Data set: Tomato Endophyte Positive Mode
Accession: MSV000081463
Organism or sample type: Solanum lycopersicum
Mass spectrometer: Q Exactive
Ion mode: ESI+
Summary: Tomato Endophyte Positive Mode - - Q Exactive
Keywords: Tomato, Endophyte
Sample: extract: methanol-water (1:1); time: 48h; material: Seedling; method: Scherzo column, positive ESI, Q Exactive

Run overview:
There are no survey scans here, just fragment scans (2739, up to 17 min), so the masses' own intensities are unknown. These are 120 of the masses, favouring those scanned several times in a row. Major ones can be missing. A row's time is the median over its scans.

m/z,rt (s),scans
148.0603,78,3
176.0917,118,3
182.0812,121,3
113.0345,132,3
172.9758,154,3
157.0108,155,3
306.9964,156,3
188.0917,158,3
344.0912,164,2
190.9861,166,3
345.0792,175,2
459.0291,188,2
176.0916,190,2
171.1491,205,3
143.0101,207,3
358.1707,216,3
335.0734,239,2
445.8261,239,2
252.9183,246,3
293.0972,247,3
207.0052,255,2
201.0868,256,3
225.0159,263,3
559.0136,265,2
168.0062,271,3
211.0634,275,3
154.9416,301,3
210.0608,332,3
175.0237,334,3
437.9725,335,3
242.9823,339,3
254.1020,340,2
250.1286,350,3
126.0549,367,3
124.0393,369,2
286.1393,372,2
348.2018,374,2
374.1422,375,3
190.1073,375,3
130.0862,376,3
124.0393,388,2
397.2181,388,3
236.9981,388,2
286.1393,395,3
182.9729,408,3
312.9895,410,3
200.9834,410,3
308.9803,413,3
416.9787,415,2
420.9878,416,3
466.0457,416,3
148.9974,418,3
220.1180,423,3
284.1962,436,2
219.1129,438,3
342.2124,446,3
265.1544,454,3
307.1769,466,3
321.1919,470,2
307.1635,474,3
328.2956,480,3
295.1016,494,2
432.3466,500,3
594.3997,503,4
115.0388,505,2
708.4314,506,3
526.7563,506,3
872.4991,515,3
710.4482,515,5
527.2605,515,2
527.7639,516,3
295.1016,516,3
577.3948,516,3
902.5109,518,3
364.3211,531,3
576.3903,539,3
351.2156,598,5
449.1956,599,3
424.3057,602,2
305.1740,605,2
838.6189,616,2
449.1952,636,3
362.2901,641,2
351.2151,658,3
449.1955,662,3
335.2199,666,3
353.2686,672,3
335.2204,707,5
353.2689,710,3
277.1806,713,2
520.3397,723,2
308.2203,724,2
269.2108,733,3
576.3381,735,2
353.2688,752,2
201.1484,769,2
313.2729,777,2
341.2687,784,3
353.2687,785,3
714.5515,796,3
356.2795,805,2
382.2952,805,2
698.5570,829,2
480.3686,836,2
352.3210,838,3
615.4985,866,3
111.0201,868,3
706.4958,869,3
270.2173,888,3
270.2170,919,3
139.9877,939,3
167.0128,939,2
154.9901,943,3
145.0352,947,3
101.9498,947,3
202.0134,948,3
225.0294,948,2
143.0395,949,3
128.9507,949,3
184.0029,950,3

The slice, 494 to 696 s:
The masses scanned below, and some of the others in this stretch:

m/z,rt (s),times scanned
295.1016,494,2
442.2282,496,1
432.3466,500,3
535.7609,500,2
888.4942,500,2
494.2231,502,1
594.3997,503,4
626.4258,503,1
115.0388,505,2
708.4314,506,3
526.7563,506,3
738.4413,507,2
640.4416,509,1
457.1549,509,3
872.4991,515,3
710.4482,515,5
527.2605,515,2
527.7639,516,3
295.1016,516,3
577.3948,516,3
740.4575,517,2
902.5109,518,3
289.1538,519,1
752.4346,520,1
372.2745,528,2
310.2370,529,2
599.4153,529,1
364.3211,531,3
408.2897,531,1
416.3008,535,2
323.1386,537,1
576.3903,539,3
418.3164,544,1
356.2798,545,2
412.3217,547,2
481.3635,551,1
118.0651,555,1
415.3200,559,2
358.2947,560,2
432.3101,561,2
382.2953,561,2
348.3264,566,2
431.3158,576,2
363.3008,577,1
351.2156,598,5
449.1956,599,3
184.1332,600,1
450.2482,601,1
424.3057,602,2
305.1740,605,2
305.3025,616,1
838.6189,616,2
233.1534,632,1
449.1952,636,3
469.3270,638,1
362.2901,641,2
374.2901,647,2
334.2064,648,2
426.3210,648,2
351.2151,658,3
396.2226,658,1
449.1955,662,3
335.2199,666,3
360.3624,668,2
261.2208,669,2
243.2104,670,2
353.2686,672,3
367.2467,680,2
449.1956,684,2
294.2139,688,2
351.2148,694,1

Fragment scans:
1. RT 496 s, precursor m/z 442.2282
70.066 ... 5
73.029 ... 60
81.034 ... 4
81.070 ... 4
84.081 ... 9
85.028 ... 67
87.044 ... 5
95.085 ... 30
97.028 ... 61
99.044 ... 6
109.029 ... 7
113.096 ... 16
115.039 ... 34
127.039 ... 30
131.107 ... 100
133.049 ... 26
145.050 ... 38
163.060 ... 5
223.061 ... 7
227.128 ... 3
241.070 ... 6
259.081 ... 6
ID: Ion formula C18H36NO11+; adduct and structure open. Class: Fatty Acyls.
Fragment ions: 241.070 = C11H13O6+ | 223.061 = C11H11O5+ | 163.060 = C6H11O5+ | 145.050 = C6H9O4+ | 133.049 = C5H9O4+ | 131.107 = C7H15O2+ | 127.039 = C6H7O3+ | 115.039 = C5H7O3+ | 113.096 = C7H13O+ | 109.029 = C6H5O2+ | 99.044 = C5H7O2+ | 97.028 = C5H5O2+ | 95.085 = C7H11+ | 87.044 = C4H7O2+ | 85.028 = C4H5O2+ | 81.034 = C5H5O+ | 73.029 = C3H5O2+

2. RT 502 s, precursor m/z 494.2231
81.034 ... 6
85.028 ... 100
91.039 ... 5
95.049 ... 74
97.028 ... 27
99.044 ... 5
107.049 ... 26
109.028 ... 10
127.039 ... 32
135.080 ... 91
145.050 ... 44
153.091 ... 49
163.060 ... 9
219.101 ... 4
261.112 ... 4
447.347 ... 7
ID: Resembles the [M+NH4]+ spectrum of jasminoside R (CC1=C(C(=O)OC2OC(COC3OC(CO)C(O)C(O)C3O)C(O)C(O)C2O)C(C)(C)CC=C1, m/z 508.2389); the precursor differs by -CH2. So [M+NH4]+ of C21H32O12. The formula is firmer than the structure.
Fragment ions: 163.060 = C6H11O5+ | 153.091 = C9H13O2+ | 145.050 = C6H9O4+ | 135.080 = C9H11O+ | 127.039 = C6H7O3+ | 109.028 = C6H5O2+ | 107.049 = C7H7O+ | 99.044 = C5H7O2+ | 97.028 = C5H5O2+ | 95.049 = C6H7O+ | 91.039 = C3H7O3+ | 85.028 = C4H5O2+ | 81.034 = C5H5O+

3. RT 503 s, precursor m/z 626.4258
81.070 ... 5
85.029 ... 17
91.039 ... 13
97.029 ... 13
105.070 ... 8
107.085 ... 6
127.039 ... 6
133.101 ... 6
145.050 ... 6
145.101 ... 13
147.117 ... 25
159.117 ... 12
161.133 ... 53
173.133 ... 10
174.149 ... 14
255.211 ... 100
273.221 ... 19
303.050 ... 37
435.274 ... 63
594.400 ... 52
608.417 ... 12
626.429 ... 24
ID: Ion C34H60NO9+, likely [M+H]+ of C34H59NO9; structure open.
Fragment ions: 626.429 = C34H60NO9+ precursor | 608.417 = C34H58NO8+ (H2O lost) | 594.400 = C33H56NO8+ (CH4O lost) | 435.274 = C25H39O6+ | 273.221 = C19H29O+ | 255.211 = C19H27+ | 174.149 = C9H20NO2+ | 173.133 = C13H17+ | 161.133 = C12H17+ | 159.117 = C12H15+ | 147.117 = C11H15+ | 145.101 = C11H13+ | 145.050 = C6H9O4+ | 133.101 = C10H13+ | 127.039 = C6H7O3+ | 107.085 = C8H11+ | 105.070 = C8H9+ | 97.029 = C5H5O2+ | 91.039 = C3H7O3+ | 85.029 = C4H5O2+ | 81.070 = C6H9+

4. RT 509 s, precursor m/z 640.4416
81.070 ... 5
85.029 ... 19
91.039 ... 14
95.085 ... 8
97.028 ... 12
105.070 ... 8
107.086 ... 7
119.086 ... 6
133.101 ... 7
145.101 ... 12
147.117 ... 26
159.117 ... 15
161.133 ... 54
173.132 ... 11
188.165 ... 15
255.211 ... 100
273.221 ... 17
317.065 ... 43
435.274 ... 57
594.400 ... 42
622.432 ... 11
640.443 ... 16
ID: Best ion formula, uncertain: C35H62NO9+.
Fragment ions: 640.443 = C35H62NO9+ precursor | 622.432 = C35H60NO8+ (H2O lost) | 594.400 = C33H56NO8+ (C2H6O lost) | 435.274 = C25H39O6+ | 273.221 = C19H29O+ | 255.211 = C19H27+ | 188.165 = C10H22NO2+ | 173.132 = C13H17+ | 161.133 = C12H17+ | 159.117 = C12H15+ | 147.117 = C11H15+ | 145.101 = C11H13+ | 133.101 = C10H13+ | 119.086 = C9H11+ | 107.086 = C8H11+ | 105.070 = C8H9+ | 97.028 = C5H5O2+ | 95.085 = C7H11+ | 91.039 = C3H7O3+ | 85.029 = C4H5O2+ | 81.070 = C6H9+

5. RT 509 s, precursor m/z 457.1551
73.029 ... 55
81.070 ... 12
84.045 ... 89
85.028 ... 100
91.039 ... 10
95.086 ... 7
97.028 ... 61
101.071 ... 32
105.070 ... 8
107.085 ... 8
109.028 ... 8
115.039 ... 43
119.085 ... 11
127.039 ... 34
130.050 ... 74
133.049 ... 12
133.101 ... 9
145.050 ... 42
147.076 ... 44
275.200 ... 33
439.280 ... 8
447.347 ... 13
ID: Ion formula C17H29O14+; adduct and structure open. Class: Organooxygen compounds.
Fragment ions: 145.050 = C6H9O4+ | 133.101 = C10H13+ | 133.049 = C5H9O4+ | 127.039 = C6H7O3+ | 119.085 = C9H11+ | 115.039 = C5H7O3+ | 109.028 = C6H5O2+ | 107.085 = C8H11+ | 105.070 = C8H9+ | 97.028 = C5H5O2+ | 95.086 = C7H11+ | 91.039 = C3H7O3+ | 85.028 = C4H5O2+ | 81.070 = C6H9+ | 73.029 = C3H5O2+

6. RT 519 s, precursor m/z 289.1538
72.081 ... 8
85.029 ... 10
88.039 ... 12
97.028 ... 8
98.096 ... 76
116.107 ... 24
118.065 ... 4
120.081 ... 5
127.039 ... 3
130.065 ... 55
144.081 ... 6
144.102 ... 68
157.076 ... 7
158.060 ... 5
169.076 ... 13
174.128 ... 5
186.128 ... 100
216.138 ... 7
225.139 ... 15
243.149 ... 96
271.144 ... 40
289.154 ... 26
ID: Ion C16H21N2O3+, likely [M+H]+ of C16H20N2O3; structure open.
Candidates for C16H20N2O3 [M+H]+, with the chance of each: CCC(C)C(NCC(=O)c1c[nH]c2ccccc12)C(=O)O (in silico): 0.15 | none of these: 0.85
Fragment ions: 289.154 = C16H21N2O3+ precursor | 271.144 = C16H19N2O2+ (H2O lost) | 243.149 = C15H19N2O+ (CH2O2 lost) | 225.139 = C15H17N2+ (CH2O2 + H2O lost) | 216.138 = C14H18NO+ (C2H3NO2 lost) | 186.128 = C13H16N+ | 174.128 = C12H16N+ | 169.076 = C11H9N2+ | 158.060 = C10H8NO+ | 157.076 = C10H9N2+ | 144.102 = C7H14NO2+ | 144.081 = C10H10N+ | 130.065 = C9H8N+ | 120.081 = C8H10N+ | 116.107 = C6H14NO+ | 98.096 = C6H12N+ | 97.028 = C5H5O2+ | 88.039 = C3H6NO2+ | 85.029 = C4H5O2+ | 72.081 = C4H10N+

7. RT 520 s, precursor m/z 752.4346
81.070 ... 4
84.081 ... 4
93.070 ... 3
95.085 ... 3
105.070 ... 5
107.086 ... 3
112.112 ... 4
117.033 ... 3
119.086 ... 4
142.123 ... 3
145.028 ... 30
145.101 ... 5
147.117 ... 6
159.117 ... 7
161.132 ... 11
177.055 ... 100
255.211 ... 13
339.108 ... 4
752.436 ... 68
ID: Ion formula C43H62NO10+; adduct and structure open.
Fragment ions: 752.436 = C43H62NO10+ precursor | 339.108 = C16H19O8+ | 255.211 = C19H27+ | 177.055 = C10H9O3+ | 161.132 = C12H17+ | 159.117 = C12H15+ | 147.117 = C11H15+ | 145.101 = C11H13+ | 145.028 = C9H5O2+ | 105.070 = C8H9+ | 81.070 = C6H9+

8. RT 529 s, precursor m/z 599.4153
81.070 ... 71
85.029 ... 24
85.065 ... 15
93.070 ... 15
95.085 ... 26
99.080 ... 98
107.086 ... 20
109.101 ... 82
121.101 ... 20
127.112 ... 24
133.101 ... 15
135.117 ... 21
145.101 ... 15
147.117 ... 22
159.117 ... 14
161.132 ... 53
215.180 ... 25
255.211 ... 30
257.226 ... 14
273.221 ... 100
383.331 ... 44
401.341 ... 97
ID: Ion C33H59O9+, likely [M+H]+ of C33H58O9; structure open.
Candidates for C33H58O9 [M+H]+, with the chance of each: CC(CCC(O)C(C)C1C(O)CC2C3CCC4CC(O)CCC4(C)C3CCC21C)COC1OC(CO)C(O)C(O)C1O (in silico): 0.12 | none of these: 0.88
Fragment ions: 401.341 = C27H45O2+ | 273.221 = C19H29O+ | 257.226 = C19H29+ | 255.211 = C19H27+ | 215.180 = C16H23+ | 161.132 = C12H17+ | 159.117 = C12H15+ | 147.117 = C11H15+ | 145.101 = C11H13+ | 135.117 = C10H15+ | 133.101 = C10H13+ | 127.112 = C8H15O+ | 121.101 = C9H13+ | 109.101 = C8H13+ | 107.086 = C8H11+ | 99.080 = C6H11O+ | 95.085 = C7H11+ | 93.070 = C7H9+ | 85.065 = C5H9O+ | 85.029 = C4H5O2+ | 81.070 = C6H9+

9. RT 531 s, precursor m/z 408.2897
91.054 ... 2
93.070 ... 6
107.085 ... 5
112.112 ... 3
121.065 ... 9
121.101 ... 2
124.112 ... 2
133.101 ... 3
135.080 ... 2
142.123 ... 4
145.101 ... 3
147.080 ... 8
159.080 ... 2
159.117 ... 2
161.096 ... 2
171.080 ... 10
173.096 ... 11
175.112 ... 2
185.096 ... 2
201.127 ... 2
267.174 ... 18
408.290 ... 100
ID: Ion formula C27H38NO2+; adduct and structure open.
Fragment ions: 408.290 = C27H38NO2+ precursor | 267.174 = C19H23O+ | 201.127 = C14H17O+ | 185.096 = C13H13O+ | 175.112 = C12H15O+ | 173.096 = C12H13O+ | 171.080 = C12H11O+ | 161.096 = C11H13O+ | 159.117 = C12H15+ | 159.080 = C11H11O+ | 147.080 = C10H11O+ | 145.101 = C11H13+ | 142.123 = C8H16NO+ | 135.080 = C9H11O+ | 133.101 = C10H13+ | 124.112 = C8H14N+ | 121.101 = C9H13+ | 121.065 = C8H9O+ | 112.112 = C7H14N+ | 107.085 = C8H11+ | 93.070 = C7H9+ | 91.054 = C7H7+

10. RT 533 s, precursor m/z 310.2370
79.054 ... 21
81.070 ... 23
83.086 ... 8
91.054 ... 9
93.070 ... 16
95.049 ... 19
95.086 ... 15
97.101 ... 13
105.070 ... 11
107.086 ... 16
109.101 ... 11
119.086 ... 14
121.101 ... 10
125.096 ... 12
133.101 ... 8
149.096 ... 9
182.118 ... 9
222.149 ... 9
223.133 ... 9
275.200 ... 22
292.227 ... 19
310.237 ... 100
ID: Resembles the [M+H-H2O]+ spectrum of FA 18:2;O3 (m/z 311.2217); the precursor differs by +HN -O. That gives C18H32NO3+. The formula is firmer than the structure.
Fragment ions: 310.237 = C18H32NO3+ precursor | 292.227 = C18H30NO2+ (H2O lost) | 275.200 = C18H27O2+ (H2O + NH3 lost) | 149.096 = C10H13O+ | 133.101 = C10H13+ | 125.096 = C8H13O+ | 121.101 = C9H13+ | 119.086 = C9H11+ | 109.101 = C8H13+ | 107.086 = C8H11+ | 105.070 = C8H9+ | 97.101 = C7H13+ | 95.086 = C7H11+ | 95.049 = C6H7O+ | 93.070 = C7H9+ | 91.054 = C7H7+ | 83.086 = C6H11+ | 81.070 = C6H9+ | 79.054 = C6H7+

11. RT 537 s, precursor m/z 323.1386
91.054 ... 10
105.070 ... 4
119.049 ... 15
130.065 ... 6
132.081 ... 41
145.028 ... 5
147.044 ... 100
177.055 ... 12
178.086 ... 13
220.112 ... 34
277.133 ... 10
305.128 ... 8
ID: Ion C19H19N2O3+, likely [M+H]+ of C19H18N2O3; structure open.
Candidates for C19H18N2O3 [M+H]+, with the chance of each: N-(p-Coumaroyl) serotonin, O=C(C=Cc1ccc(O)cc1)NCCc1c[nH]c2ccc(O)cc12: 0.28 | Indole-3-acetyl-L-phenylalanine, O=C(Cc1c[nH]c2ccccc12)NC(Cc1ccccc1)C(=O)O: 0.03 | none of these: 0.69
Fragment ions: 305.128 = C19H17N2O2+ (H2O lost) | 277.133 = C18H17N2O+ (CH2O2 lost) | 220.112 = C16H14N+ | 178.086 = C10H12NO2+ | 177.055 = C10H9O3+ | 147.044 = C9H7O2+ | 145.028 = C9H5O2+ | 132.081 = C9H10N+ | 130.065 = C9H8N+ | 119.049 = C8H7O+ | 105.070 = C8H9+ | 91.054 = C7H7+

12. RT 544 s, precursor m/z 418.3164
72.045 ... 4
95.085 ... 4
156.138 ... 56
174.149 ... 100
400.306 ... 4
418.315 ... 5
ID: Formula C22H43NO6 ([M+H]+), rings plus double bonds: 2. No structure assigned.
Fragment ions: 418.315 = C22H44NO6+ precursor | 400.306 = C22H42NO5+ (H2O lost) | 174.149 = C9H20NO2+ | 156.138 = C9H18NO+

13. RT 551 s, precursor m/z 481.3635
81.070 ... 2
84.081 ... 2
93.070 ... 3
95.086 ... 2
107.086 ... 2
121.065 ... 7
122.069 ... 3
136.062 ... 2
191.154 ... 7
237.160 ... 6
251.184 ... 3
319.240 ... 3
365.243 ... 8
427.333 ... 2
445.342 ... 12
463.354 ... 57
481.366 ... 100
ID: Best ion formula, uncertain: C27H49N2O5+.
Fragment ions: 481.366 = C27H49N2O5+ precursor | 463.354 = C27H47N2O4+ (H2O lost) | 445.342 = C27H45N2O3+ (2 H2O lost) | 427.333 = C27H43N2O2+ (3 H2O lost) | 365.243 = C20H33N2O4+ | 237.160 = C13H21N2O2+ | 191.154 = C12H19N2+ | 121.065 = C8H9O+ | 93.070 = C7H9+

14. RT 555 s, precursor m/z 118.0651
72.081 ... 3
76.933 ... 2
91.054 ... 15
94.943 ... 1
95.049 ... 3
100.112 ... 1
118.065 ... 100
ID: Ion formula C8H8N+; adduct and structure open.
Fragment ions: 118.065 = C8H8N+ precursor | 91.054 = C7H7+ (HCN lost)

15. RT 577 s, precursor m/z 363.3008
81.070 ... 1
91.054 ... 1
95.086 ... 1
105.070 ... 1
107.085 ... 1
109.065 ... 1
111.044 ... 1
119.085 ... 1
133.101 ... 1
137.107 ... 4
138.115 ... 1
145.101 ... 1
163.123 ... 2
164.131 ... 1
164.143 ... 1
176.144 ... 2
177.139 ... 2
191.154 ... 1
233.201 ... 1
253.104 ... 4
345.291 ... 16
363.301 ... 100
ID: Best ion formula, uncertain: C22H39N2O2+.
Candidates for C22H38N2O2 [M+H]+, with the chance of each: NC1CC(C2(C3CCC(O)C(N)C3)C3CC4CC(C3)CC2C4)CCC1O: 0.06 | CN(C)N=CC1CCC2(O)C3CCC4CC(O)CCC4(C)C3CCC12C: 0.05 | none of these: 0.89
Fragment ions: 363.301 = C22H39N2O2+ precursor | 345.291 = C22H37N2O+ (H2O lost) | 233.201 = C15H25N2+ | 177.139 = C11H17N2+ | 176.144 = C12H18N+ | 164.143 = C11H18N+ | 163.123 = C10H15N2+ | 137.107 = C8H13N2+ | 119.085 = C9H11+ | 107.085 = C8H11+ | 105.070 = C8H9+ | 95.086 = C7H11+ | 91.054 = C7H7+ | 81.070 = C6H9+

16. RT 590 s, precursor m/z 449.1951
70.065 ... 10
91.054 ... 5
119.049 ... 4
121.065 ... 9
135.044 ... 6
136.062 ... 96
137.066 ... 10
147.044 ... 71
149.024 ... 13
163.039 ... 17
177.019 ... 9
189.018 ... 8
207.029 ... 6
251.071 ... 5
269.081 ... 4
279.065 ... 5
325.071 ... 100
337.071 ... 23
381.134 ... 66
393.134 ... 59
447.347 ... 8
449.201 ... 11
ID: Precursor loses C4H8 to 393.134, C5H8 to 381.134. By mass alone: 136.062 C5H6N5+, 121.065 C8H9O+, 70.065 C4H8N+. No confident formula. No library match.

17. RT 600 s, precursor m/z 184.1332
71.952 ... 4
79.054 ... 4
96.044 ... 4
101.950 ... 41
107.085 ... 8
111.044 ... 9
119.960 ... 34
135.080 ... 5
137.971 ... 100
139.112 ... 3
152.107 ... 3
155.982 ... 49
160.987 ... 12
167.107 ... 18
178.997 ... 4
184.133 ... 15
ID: Best ion formula, uncertain: C10H18NO2+. Some main peaks are unassigned, so the spectrum may be mixed.

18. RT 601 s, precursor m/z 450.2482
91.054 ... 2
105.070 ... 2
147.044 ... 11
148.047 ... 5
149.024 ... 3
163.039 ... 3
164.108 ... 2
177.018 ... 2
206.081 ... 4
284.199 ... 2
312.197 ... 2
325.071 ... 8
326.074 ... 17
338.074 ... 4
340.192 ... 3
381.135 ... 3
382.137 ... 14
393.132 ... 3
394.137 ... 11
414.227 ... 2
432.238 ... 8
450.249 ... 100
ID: Best ion formula, uncertain: C24H36NO7+. Another ion of the same compound would help confirm this.

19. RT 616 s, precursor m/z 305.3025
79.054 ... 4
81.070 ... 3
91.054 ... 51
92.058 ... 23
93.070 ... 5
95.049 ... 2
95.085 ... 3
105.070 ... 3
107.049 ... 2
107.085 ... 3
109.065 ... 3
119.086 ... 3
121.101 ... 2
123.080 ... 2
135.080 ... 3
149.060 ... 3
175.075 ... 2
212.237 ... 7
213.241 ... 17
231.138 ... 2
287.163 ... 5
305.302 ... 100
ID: Ion formula C21H38N+; adduct and structure open. Class: Benzene and substituted derivatives. What was isolated is the M+1 isotope of that ion.

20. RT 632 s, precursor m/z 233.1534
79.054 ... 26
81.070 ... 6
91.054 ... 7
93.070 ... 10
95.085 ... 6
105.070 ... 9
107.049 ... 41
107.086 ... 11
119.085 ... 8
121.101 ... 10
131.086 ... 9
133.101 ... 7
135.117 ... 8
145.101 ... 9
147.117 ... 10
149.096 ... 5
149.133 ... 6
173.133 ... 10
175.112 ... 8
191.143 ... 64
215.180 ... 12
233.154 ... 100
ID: Ion formula C15H21O2+; adduct and structure open.
Fragment ions: 233.154 = C15H21O2+ precursor | 191.143 = C13H19O+ (C2H2O lost) | 175.112 = C12H15O+ (C3H6O lost) | 173.133 = C13H17+ (C2H4O2 lost) | 149.133 = C11H17+ (C4H4O2 lost) | 149.096 = C10H13O+ (C5H8O lost) | 147.117 = C11H15+ (C4H6O2 lost) | 145.101 = C11H13+ (C4H8O2 lost) | 135.117 = C10H15+ (C5H6O2 lost) | 133.101 = C10H13+ | 131.086 = C10H11+ | 121.101 = C9H13+ | 119.085 = C9H11+ | 107.086 = C8H11+ | 107.049 = C7H7O+ | 105.070 = C8H9+ | 95.085 = C7H11+ | 93.070 = C7H9+ | 91.054 = C7H7+ | 81.070 = C6H9+ | 79.054 = C6H7+

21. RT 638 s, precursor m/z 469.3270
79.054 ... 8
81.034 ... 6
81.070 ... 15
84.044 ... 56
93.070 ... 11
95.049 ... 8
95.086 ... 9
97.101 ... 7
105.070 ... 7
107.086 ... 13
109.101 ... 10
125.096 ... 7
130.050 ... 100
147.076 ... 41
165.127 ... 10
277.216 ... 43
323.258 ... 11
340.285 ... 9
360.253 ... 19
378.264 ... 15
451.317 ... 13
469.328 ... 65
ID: Ion C25H45N2O6+, likely [M+H]+ of C25H44N2O6; structure open. Class: Carboxylic acids and derivatives.
Fragment ions: 469.328 = C25H45N2O6+ precursor | 451.317 = C25H43N2O5+ (H2O lost) | 378.264 = C22H36NO4+ (C3H9NO2 lost) | 360.253 = C22H34NO3+ | 340.285 = C20H38NO3+ | 323.258 = C20H35O3+ | 277.216 = C18H29O2+ | 165.127 = C11H17O+ | 147.076 = C5H11N2O3+ | 130.050 = C5H8NO3+ | 125.096 = C8H13O+ | 109.101 = C8H13+ | 107.086 = C8H11+ | 105.070 = C8H9+ | 97.101 = C7H13+ | 95.086 = C7H11+ | 95.049 = C6H7O+ | 93.070 = C7H9+ | 84.044 = C4H6NO+ | 81.070 = C6H9+ | 81.034 = C5H5O+ | 79.054 = C6H7+

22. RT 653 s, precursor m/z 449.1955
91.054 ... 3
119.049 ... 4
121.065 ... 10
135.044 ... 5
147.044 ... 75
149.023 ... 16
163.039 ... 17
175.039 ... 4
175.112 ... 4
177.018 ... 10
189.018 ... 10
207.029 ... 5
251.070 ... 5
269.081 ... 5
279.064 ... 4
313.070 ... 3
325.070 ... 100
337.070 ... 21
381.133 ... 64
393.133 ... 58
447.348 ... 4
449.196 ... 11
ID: Ion C27H29O6+, likely [M+H]+ of C27H28O6; structure open.
Candidates for C27H28O6 [M+H]+, with the chance of each: Aspulvinone O, CC(C)=CCc1cc(C=C2OC(=O)C(c3cc(CC=C(C)C)c(O)cc3O)=C2O)ccc1O: 0.27 | CC(C)=CCc1cc(C=C2OC(=O)C(c3cc4c(cc3O)OC(C)(C)CC4)=C2O)ccc1O: 0.03 | CC(C)=CCc1cc(C2=C(O)C(=Cc3cc(CC=C(C)C)c(O)cc3O)OC2=O)ccc1O (in silico): 0.03 | none of these: 0.67
Fragment ions: 449.196 = C27H29O6+ precursor | 393.133 = C23H21O6+ (C4H8 lost) | 381.133 = C22H21O6+ (C5H8 lost) | 337.070 = C19H13O6+ | 325.070 = C18H13O6+ | 269.081 = C16H13O4+ | 251.070 = C16H11O3+ | 207.029 = C10H7O5+ | 177.018 = C9H5O4+ | 163.039 = C9H7O3+ | 149.023 = C8H5O3+ | 147.044 = C9H7O2+ | 135.044 = C8H7O2+ | 121.065 = C8H9O+ | 119.049 = C8H7O+

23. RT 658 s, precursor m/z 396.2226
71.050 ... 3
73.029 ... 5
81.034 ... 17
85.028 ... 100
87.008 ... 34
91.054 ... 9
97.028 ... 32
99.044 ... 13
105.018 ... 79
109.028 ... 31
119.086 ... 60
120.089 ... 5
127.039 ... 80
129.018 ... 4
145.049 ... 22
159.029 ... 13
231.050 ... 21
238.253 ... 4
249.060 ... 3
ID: Ion C17H34NO9+, likely [M+NH4]+ of C17H30O9; structure open.
Candidates for C17H30O9 [M+NH4]+, with the chance of each: CCCCCCCCOC1OC(COC(=O)CC(=O)O)C(O)C(O)C1O (in silico): 0.17 | none of these: 0.83
Fragment ions: 159.029 = C6H7O5+ | 145.049 = C6H9O4+ | 127.039 = C6H7O3+ | 119.086 = C9H11+ | 109.028 = C6H5O2+ | 105.018 = C3H5O4+ | 99.044 = C5H7O2+ | 97.028 = C5H5O2+ | 91.054 = C7H7+ | 87.008 = C3H3O3+ | 85.028 = C4H5O2+ | 81.034 = C5H5O+ | 73.029 = C3H5O2+

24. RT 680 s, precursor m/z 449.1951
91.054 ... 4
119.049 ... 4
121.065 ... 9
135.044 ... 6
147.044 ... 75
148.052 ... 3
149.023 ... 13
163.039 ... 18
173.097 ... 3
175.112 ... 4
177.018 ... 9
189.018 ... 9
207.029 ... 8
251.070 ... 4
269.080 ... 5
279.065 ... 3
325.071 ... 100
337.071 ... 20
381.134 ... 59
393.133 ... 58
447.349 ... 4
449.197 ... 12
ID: Ion C27H29O6+, likely [M+H]+ of C27H28O6; structure open.
Candidates for C27H28O6 [M+H]+, with the chance of each: Aspulvinone O, CC(C)=CCc1cc(C=C2OC(=O)C(c3cc(CC=C(C)C)c(O)cc3O)=C2O)ccc1O: 0.27 | CC(C)=CCc1cc(C=C2OC(=O)C(c3cc4c(cc3O)OC(C)(C)CC4)=C2O)ccc1O: 0.03 | CC(C)=CCc1cc(C2=C(O)C(=Cc3cc(CC=C(C)C)c(O)cc3O)OC2=O)ccc1O (in silico): 0.03 | none of these: 0.67
Fragment ions: 449.197 = C27H29O6+ precursor | 393.133 = C23H21O6+ (C4H8 lost) | 381.134 = C22H21O6+ (C5H8 lost) | 337.071 = C19H13O6+ | 325.071 = C18H13O6+ | 269.080 = C16H13O4+ | 251.070 = C16H11O3+ | 207.029 = C10H7O5+ | 177.018 = C9H5O4+ | 163.039 = C9H7O3+ | 149.023 = C8H5O3+ | 147.044 = C9H7O2+ | 135.044 = C8H7O2+ | 121.065 = C8H9O+

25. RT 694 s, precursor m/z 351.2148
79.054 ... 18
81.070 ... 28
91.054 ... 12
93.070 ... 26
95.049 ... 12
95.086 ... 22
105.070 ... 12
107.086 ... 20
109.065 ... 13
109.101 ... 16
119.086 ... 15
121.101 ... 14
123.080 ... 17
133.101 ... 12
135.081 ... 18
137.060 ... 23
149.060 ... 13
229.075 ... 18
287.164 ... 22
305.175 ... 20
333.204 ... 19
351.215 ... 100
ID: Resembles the [M+H-H2O]+ spectrum of FA 18:3;O2 (m/z 293.2111); the precursor differs by +C2H2O2. Ion formula C20H31O5+. Treat the relationship as a lead only.
Fragment ions: 351.215 = C20H31O5+ precursor | 149.060 = C9H9O2+ | 137.060 = C8H9O2+ | 135.081 = C9H11O+ | 133.101 = C10H13+ | 123.080 = C8H11O+ | 121.101 = C9H13+ | 119.086 = C9H11+ | 109.101 = C8H13+ | 109.065 = C7H9O+ | 107.086 = C8H11+ | 105.070 = C8H9+ | 95.086 = C7H11+ | 95.049 = C6H7O+ | 93.070 = C7H9+ | 91.054 = C7H7+ | 81.070 = C6H9+ | 79.054 = C6H7+

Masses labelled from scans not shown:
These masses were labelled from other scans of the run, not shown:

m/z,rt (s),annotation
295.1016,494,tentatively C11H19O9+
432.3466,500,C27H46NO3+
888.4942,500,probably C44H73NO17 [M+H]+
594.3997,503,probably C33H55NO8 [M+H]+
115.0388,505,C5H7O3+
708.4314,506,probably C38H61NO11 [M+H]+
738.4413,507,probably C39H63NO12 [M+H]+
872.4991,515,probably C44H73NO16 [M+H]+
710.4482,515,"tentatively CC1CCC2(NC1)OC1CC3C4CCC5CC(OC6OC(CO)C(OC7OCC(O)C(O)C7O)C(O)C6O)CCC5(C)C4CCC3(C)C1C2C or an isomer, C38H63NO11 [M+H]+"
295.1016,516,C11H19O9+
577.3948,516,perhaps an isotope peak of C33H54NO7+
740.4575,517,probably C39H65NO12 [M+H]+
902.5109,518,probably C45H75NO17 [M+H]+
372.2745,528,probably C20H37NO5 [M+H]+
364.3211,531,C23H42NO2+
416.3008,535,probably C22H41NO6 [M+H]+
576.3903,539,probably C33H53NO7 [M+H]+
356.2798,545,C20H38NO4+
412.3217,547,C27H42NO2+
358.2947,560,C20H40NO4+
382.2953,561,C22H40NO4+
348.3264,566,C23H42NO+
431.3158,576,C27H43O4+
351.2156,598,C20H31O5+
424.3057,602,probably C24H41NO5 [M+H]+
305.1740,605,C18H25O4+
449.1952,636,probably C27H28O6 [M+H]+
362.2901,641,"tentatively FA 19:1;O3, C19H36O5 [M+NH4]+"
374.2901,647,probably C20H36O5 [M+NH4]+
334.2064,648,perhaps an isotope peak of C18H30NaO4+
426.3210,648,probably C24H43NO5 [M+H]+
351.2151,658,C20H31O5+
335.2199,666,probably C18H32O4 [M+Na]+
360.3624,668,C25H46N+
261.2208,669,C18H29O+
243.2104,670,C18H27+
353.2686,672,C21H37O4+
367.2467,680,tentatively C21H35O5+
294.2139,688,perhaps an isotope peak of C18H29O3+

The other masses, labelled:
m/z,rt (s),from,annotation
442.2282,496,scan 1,C18H36NO11+
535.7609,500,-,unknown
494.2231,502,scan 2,probably C21H32O12 [M+NH4]+
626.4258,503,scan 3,probably C34H59NO9 [M+H]+
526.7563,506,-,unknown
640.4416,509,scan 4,tentatively C35H62NO9+
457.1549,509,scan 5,C17H29O14+
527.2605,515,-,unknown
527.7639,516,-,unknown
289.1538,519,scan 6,probably C16H20N2O3 [M+H]+
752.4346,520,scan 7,C43H62NO10+
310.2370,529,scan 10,C18H32NO3+
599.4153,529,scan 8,probably C33H58O9 [M+H]+
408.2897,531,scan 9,C27H38NO2+
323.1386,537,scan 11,probably C19H18N2O3 [M+H]+
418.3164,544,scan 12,probably C22H43NO6 [M+H]+
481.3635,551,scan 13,tentatively C27H49N2O5+
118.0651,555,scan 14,C8H8N+
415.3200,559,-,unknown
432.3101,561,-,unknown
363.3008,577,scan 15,tentatively C22H39N2O2+
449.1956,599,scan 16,unknown
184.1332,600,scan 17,tentatively C10H18NO2+ (the spectrum may be mixed)
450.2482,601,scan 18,tentatively C24H36NO7+
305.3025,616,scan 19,perhaps an isotope peak of C21H38N+
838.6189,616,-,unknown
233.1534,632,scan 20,C15H21O2+
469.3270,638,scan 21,probably C25H44N2O6 [M+H]+
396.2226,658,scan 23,probably C17H30O9 [M+NH4]+
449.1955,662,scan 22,probably C27H28O6 [M+H]+
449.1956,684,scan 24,probably C27H28O6 [M+H]+
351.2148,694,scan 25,C20H31O5+